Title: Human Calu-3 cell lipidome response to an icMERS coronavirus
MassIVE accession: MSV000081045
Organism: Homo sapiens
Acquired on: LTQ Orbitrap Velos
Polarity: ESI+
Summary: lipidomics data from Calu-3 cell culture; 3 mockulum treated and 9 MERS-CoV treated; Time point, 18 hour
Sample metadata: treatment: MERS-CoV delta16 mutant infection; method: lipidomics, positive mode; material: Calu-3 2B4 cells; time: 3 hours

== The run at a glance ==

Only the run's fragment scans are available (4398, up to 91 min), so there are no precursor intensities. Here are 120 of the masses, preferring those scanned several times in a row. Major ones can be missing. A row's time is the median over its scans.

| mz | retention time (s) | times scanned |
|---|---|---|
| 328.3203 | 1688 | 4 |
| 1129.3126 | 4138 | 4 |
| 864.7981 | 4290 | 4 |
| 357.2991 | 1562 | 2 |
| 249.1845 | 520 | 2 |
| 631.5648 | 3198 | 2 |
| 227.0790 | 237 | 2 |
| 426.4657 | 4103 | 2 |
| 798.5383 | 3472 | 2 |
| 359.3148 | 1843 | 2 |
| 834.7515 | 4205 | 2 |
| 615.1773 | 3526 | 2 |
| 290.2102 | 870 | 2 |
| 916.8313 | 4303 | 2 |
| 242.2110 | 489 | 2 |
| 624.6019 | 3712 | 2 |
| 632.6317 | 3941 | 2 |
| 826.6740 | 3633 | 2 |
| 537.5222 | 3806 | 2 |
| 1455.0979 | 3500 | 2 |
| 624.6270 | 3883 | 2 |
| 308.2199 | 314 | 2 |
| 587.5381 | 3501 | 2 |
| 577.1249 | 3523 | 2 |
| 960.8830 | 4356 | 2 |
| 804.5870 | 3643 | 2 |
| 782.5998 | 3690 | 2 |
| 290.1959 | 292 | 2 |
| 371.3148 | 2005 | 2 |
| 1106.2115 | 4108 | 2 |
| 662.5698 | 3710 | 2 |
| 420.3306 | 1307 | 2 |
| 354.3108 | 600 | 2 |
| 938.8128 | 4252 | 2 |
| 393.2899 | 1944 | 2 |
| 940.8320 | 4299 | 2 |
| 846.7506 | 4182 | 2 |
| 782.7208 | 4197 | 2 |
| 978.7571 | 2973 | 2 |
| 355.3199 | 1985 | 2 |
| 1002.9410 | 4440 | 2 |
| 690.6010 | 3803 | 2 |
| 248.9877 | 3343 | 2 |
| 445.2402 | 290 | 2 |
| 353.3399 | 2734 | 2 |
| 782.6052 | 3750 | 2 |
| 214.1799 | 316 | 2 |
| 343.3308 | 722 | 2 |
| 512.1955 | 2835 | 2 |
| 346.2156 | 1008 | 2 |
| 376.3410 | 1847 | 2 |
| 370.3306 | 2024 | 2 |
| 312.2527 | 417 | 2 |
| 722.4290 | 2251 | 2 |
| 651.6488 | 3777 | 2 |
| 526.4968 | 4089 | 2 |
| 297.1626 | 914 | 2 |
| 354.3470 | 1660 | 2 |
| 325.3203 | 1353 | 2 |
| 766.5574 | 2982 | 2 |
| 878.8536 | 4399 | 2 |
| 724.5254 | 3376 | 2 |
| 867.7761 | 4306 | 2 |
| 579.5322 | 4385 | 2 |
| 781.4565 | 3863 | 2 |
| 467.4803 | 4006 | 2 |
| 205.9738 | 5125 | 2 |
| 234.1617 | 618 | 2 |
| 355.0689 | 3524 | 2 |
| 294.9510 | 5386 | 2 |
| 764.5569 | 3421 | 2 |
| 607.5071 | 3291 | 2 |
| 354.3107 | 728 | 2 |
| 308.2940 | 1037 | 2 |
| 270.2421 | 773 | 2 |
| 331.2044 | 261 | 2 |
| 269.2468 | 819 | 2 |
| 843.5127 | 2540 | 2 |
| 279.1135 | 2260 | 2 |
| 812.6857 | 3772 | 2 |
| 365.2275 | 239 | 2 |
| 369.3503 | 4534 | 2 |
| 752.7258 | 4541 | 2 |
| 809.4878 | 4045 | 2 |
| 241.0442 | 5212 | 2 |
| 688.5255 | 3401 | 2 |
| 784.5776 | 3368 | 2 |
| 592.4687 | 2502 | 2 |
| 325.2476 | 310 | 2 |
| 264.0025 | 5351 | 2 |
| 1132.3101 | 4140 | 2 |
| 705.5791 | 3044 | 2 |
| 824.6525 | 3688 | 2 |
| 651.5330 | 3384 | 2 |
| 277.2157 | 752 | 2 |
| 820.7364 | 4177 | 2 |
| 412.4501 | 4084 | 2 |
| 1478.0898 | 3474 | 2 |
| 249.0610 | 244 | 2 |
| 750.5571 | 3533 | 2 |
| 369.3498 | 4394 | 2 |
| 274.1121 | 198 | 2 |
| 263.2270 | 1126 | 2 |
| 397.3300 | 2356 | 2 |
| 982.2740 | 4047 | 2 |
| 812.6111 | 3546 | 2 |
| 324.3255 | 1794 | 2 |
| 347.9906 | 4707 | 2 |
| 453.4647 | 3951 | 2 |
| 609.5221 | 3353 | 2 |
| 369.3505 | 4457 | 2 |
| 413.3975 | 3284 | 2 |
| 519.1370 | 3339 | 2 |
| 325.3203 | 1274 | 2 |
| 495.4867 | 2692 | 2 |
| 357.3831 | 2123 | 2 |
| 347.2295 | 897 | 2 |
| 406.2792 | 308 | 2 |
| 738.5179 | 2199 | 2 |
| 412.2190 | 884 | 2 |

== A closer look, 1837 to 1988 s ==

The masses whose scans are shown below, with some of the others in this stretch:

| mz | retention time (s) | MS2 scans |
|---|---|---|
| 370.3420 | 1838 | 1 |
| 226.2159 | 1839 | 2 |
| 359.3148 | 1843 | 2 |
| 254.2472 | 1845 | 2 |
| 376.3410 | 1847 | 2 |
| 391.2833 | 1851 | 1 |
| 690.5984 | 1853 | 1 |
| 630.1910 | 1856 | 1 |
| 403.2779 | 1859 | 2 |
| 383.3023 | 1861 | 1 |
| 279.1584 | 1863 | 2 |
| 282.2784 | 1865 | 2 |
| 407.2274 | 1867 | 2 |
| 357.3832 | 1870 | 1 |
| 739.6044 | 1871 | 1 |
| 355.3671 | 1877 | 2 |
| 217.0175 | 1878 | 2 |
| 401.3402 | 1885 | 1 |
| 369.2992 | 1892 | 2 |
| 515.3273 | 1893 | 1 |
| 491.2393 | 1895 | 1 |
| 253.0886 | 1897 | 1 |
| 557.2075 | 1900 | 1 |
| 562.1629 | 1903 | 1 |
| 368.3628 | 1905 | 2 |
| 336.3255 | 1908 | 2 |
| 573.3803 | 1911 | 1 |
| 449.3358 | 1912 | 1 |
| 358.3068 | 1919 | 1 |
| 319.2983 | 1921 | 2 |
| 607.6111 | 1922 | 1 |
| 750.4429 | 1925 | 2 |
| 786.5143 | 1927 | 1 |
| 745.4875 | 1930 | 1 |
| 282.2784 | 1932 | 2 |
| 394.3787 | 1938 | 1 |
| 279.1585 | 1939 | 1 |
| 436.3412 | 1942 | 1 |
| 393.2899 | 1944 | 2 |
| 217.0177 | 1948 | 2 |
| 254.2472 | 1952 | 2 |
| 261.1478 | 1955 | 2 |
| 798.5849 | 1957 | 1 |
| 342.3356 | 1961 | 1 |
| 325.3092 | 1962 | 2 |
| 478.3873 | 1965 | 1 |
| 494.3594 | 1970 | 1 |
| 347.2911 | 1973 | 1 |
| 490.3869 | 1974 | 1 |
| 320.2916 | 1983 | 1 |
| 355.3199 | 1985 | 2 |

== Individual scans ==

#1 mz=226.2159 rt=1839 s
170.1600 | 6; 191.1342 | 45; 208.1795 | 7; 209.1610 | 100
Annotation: Composition C14H28NO+; not identified further. A better scan would help confirm this. Much of the strong signal is not assigned to this ion.

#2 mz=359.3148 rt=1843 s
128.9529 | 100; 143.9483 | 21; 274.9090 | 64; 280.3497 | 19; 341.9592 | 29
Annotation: Tentative composition C21H43O4+. A better scan would help confirm this.

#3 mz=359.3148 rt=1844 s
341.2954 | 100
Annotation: Tentative composition C21H43O4+. A better scan would help confirm this. Much of the strong signal is not assigned to this ion.

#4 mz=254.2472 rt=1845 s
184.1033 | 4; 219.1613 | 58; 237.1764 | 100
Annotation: Composition C16H32NO+; not identified further. A better scan would help confirm this. Much of the strong signal is not assigned to this ion.

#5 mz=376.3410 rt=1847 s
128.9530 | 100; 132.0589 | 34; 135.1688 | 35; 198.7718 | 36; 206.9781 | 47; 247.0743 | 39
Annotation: Tentative composition C21H46NO4+. A better scan would help confirm this.

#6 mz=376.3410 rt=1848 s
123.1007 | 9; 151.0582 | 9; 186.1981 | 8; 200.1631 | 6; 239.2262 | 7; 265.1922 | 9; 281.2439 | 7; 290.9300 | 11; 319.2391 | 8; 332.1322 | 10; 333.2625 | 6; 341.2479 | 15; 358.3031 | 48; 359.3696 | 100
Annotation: Tentative composition C21H46NO4+. A better scan would help confirm this.

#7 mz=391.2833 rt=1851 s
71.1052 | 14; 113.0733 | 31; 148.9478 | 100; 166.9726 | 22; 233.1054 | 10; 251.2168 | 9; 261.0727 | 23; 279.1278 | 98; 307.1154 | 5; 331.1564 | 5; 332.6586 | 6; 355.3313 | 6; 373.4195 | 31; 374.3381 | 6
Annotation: Tentative composition C24H39O4+. A better scan would help confirm this. Much of the strong signal is not assigned to this ion.

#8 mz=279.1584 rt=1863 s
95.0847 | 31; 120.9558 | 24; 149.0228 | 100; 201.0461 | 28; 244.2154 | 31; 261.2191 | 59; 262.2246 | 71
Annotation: Composition C16H23O4+; not identified further. A better scan would help confirm this.

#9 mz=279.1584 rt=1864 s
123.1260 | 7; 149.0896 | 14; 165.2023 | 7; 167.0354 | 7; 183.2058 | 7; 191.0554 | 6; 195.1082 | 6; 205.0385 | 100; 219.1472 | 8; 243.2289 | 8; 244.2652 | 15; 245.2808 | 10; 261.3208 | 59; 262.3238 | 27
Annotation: Composition C16H23O4+; not identified further. A better scan would help confirm this.

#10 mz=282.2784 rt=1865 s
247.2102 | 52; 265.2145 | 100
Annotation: Composition C18H36NO+; not identified further. A better scan would help confirm this. Much of the strong signal is not assigned to this ion.

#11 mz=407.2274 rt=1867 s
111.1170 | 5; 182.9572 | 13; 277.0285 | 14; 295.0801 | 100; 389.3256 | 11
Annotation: Composition C20H39O4S2+; not identified further. A better scan would help confirm this. Much of the strong signal is not assigned to this ion.

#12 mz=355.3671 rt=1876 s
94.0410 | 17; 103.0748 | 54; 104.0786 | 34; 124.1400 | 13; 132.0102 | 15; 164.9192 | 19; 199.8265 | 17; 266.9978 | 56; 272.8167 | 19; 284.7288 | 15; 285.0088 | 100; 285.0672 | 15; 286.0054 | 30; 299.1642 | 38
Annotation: Reads as siloxane background ion. A better scan would help confirm this. Estimated probability 0.93.

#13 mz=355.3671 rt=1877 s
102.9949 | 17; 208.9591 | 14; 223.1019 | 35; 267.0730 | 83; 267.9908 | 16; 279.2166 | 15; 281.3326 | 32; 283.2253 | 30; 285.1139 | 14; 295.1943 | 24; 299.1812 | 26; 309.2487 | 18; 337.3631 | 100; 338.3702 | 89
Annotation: Reads as siloxane background ion. A better scan would help confirm this. Estimated probability 0.93.

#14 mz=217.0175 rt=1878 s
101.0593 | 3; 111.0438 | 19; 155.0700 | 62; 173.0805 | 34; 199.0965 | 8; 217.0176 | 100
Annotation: Small ions: 111.0438 C6H7O2+.

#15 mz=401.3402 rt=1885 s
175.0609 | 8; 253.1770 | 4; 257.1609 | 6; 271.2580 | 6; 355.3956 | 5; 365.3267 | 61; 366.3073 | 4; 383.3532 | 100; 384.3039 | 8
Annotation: Tentative composition C27H45O2+. A better scan would help confirm this.

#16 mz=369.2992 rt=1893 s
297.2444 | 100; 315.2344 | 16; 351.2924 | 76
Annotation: Tentative composition C22H41O4+. A better scan would help confirm this.

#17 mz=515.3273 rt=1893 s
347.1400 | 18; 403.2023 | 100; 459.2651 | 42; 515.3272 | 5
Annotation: C31H48O4P+; most likely C31H47O4P as [M+H]+. No structure assigned. Estimated probability 0.85.
Peak assignments: 347.1400 C19H24O4P+; 403.2023 C23H32O4P+; 459.2651 C27H40O4P+; 515.3272 C31H48O4P+ precursor

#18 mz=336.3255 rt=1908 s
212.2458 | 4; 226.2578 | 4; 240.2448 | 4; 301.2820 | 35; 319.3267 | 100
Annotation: Composition C22H42NO+; not identified further. A better scan would help confirm this. Much of the strong signal is not assigned to this ion.

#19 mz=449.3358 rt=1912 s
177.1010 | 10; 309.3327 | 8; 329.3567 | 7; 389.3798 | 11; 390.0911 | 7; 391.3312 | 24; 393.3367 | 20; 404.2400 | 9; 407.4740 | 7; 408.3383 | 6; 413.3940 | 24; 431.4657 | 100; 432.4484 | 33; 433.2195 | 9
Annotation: Tentative composition C26H45N2O4+. A better scan would help confirm this.

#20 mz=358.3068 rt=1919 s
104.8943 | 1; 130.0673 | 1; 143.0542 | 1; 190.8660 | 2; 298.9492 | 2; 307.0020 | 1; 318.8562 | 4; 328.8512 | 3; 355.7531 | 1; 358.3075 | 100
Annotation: Composition C22H41NNaO+; not identified further. Another ion of the same compound would help confirm this.

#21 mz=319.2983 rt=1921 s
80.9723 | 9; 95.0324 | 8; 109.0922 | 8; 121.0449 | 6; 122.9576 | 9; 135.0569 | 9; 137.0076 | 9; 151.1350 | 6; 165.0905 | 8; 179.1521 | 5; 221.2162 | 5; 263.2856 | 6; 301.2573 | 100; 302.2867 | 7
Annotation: Composition C22H39O+; not identified further. A better scan would help confirm this. Much of the strong signal is not assigned to this ion.

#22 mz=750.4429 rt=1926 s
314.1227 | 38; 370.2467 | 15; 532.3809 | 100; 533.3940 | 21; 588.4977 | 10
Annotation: C44H61N3NaO6+; most likely C44H61N3O6 as [M+Na]+. No structure assigned. A better scan would help confirm this. Estimated probability 0.80.
Structure candidates for C44H61N3O6 [M+Na]+, most likely first: CC(C)(C)c1cc(Cn2c(=O)n(Cc3cc(C(C)(C)C)c(O)c(C(C)(C)C)c3)c(=O)n(Cc3cc(C(C)(C)C)c(O)c(C(C)(C)C)c3)c2=O)ccc1O (0.17); something else (0.83)
Peak assignments: 314.1227 C15H19N2NaO4+•; 532.3809 C38H48N2+•

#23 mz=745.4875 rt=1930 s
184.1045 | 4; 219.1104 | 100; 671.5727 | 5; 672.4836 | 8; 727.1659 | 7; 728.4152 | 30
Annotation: Comes out with scan 22, and the two masses fit one molecule, C44H61N3O6, as [M+Na]+ there and [M+NH4]+ here. That would make the ion C44H65N4O6+.

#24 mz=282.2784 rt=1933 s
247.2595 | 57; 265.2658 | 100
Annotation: Composition C18H36NO+; not identified further. A better scan would help confirm this. Much of the strong signal is not assigned to this ion.

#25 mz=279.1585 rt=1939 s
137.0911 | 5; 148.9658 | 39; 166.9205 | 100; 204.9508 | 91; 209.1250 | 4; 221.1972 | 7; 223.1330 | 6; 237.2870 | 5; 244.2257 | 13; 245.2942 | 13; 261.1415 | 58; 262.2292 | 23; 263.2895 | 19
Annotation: Composition C16H23O4+; not identified further. A better scan would help confirm this. Much of the strong signal is not assigned to this ion.

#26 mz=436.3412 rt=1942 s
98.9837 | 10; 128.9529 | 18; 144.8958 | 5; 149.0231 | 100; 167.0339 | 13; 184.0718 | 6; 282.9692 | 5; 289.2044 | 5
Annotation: Tentative composition C26H46NO4+. Estimated probability 0.79.
Structure candidates for C26H42O4 [M+NH4]+, most likely first: Dinonyl phthalate, CCCCCCCCCOC(=O)c1ccccc1C(=O)OCCCCCCCCC (0.17); 2-octadecoxycarbonylbenzoic acid, CCCCCCCCCCCCCCCCCCOC(=O)c1ccccc1C(=O)O (0.07); Octyl decyl phthalate, CCCCCCCCCCOC(=O)c1ccccc1C(=O)OCCCCCCCC (0.05); 2-(16-methylheptadecan-7-yloxycarbonyl)benzoic acid, CCCCCCC(CCCCCCCCC(C)C)OC(=O)c1ccccc1C(=O)O (0.04); 2-(11-methylheptadecoxycarbonyl)benzoic acid, CCCCCCC(C)CCCCCCCCCCOC(=O)c1ccccc1C(=O)O (0.04); something else (0.63)
Peak assignments: 149.0231 C8H5O3+; 167.0339 C8H7O4+

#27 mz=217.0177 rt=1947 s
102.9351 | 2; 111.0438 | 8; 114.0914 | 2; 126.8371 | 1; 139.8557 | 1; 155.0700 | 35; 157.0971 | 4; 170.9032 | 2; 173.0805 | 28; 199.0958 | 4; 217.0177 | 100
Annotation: Small ions: 111.0438 C6H7O2+.

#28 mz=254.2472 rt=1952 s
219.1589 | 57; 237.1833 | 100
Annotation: Composition C16H32NO+; not identified further. A better scan would help confirm this. Much of the strong signal is not assigned to this ion.

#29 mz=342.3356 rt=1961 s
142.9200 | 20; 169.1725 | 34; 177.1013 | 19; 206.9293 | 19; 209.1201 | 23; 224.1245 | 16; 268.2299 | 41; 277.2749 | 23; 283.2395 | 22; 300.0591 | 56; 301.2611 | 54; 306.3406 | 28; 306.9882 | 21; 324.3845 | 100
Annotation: Tentative composition C21H44NO2+.

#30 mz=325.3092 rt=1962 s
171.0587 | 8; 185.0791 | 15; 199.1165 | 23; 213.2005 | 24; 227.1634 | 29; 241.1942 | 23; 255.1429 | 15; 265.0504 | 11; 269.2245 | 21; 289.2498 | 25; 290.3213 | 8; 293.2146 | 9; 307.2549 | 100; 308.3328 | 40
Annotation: Tentative composition C21H41O2+. A better scan would help confirm this. Much of the strong signal is not assigned to this ion.

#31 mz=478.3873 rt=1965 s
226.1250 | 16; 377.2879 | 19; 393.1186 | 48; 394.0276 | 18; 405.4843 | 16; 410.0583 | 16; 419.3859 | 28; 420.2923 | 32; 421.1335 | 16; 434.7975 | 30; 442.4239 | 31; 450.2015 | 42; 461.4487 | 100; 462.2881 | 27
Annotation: Tentative composition C29H52NO4+.

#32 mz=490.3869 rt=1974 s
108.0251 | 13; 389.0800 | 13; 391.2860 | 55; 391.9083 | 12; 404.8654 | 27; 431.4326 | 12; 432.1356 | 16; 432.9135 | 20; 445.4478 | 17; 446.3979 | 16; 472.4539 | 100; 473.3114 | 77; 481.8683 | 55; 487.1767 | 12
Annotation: Tentative composition C30H52NO4+. A better scan would help confirm this.

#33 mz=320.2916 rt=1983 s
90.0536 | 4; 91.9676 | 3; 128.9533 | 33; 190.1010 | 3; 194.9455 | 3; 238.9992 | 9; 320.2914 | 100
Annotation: Tentative composition C19H39NNaO+. Another ion of the same compound would help confirm this.

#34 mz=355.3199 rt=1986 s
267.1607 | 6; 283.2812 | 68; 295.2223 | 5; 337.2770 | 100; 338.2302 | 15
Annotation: Composition C22H43O3+; not identified further. A better scan would help confirm this. Much of the strong signal is not assigned to this ion.

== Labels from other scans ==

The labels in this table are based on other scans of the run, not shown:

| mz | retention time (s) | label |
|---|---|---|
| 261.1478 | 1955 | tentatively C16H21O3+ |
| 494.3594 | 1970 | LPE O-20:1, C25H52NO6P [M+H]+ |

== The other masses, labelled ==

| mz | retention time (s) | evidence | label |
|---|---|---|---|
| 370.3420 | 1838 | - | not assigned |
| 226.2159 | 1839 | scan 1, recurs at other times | probably C14H28NO+ (the spectrum may be mixed) (perhaps background, or a peak's tail) |
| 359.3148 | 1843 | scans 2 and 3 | tentatively C21H43O4+ |
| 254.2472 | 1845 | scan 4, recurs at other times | probably C16H32NO+ (the spectrum may be mixed) (perhaps background, or a peak's tail) |
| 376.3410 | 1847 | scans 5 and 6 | tentatively C21H46NO4+ |
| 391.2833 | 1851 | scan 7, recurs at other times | tentatively C24H39O4+ (the spectrum may be mixed) (perhaps background, or a peak's tail) |
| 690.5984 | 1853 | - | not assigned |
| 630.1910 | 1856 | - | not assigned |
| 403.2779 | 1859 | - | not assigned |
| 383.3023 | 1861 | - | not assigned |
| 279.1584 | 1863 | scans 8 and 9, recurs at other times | probably C16H23O4+ (perhaps background, or a peak's tail) |
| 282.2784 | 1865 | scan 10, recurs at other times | probably C18H36NO+ (the spectrum may be mixed) (perhaps background, or a peak's tail) |
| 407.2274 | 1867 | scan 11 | probably C20H39O4S2+ (the spectrum may be mixed) |
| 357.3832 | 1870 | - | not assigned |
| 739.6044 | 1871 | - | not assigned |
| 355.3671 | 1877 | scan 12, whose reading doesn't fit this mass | not assigned |
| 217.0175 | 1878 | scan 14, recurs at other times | not assigned (perhaps background, or a peak's tail) |
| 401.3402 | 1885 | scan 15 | tentatively C27H45O2+ |
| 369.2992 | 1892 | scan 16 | tentatively C22H41O4+ |
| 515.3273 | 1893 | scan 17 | probably C31H47O4P [M+H]+ |
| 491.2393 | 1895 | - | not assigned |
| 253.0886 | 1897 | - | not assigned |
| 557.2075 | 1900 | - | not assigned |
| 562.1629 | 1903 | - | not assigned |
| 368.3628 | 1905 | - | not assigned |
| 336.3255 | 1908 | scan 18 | probably C22H42NO+ (the spectrum may be mixed) |
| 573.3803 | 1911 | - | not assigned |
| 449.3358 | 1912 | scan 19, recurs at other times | tentatively C26H45N2O4+ (perhaps background, or a peak's tail) |
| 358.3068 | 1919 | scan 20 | probably C22H41NNaO+ |
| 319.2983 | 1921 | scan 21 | probably C22H39O+ (the spectrum may be mixed) |
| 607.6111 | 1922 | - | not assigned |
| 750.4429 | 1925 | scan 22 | probably C44H61N3O6 [M+Na]+ |
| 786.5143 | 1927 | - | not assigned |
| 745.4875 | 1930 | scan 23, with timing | probably [M+NH4]+ of the molecule that gives 750.4429 (C44H61N3O6) |
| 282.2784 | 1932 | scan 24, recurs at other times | probably C18H36NO+ (the spectrum may be mixed) (perhaps background, or a peak's tail) |
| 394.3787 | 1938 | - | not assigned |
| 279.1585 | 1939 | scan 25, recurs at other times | probably C16H23O4+ (the spectrum may be mixed) (perhaps background, or a peak's tail) |
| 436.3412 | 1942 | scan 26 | tentatively C26H46NO4+ |
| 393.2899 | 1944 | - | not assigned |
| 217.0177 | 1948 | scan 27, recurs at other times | not assigned (perhaps background, or a peak's tail) |
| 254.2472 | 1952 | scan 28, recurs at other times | probably C16H32NO+ (the spectrum may be mixed) (perhaps background, or a peak's tail) |
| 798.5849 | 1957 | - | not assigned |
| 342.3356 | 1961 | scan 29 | tentatively C21H44NO2+ |
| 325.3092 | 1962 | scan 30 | tentatively C21H41O2+ (the spectrum may be mixed) |
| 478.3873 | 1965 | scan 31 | tentatively C29H52NO4+ |
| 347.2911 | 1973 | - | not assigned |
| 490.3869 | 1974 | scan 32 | tentatively C30H52NO4+ |
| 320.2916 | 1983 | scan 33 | tentatively C19H39NNaO+ |
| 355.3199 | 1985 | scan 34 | probably C22H43O3+ (the spectrum may be mixed) |

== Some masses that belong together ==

- At 1925 s, 2 masses probably come from one molecule, C44H61N3O6: 750.4429 [M+Na]+ and 745.4875 [M+NH4]+.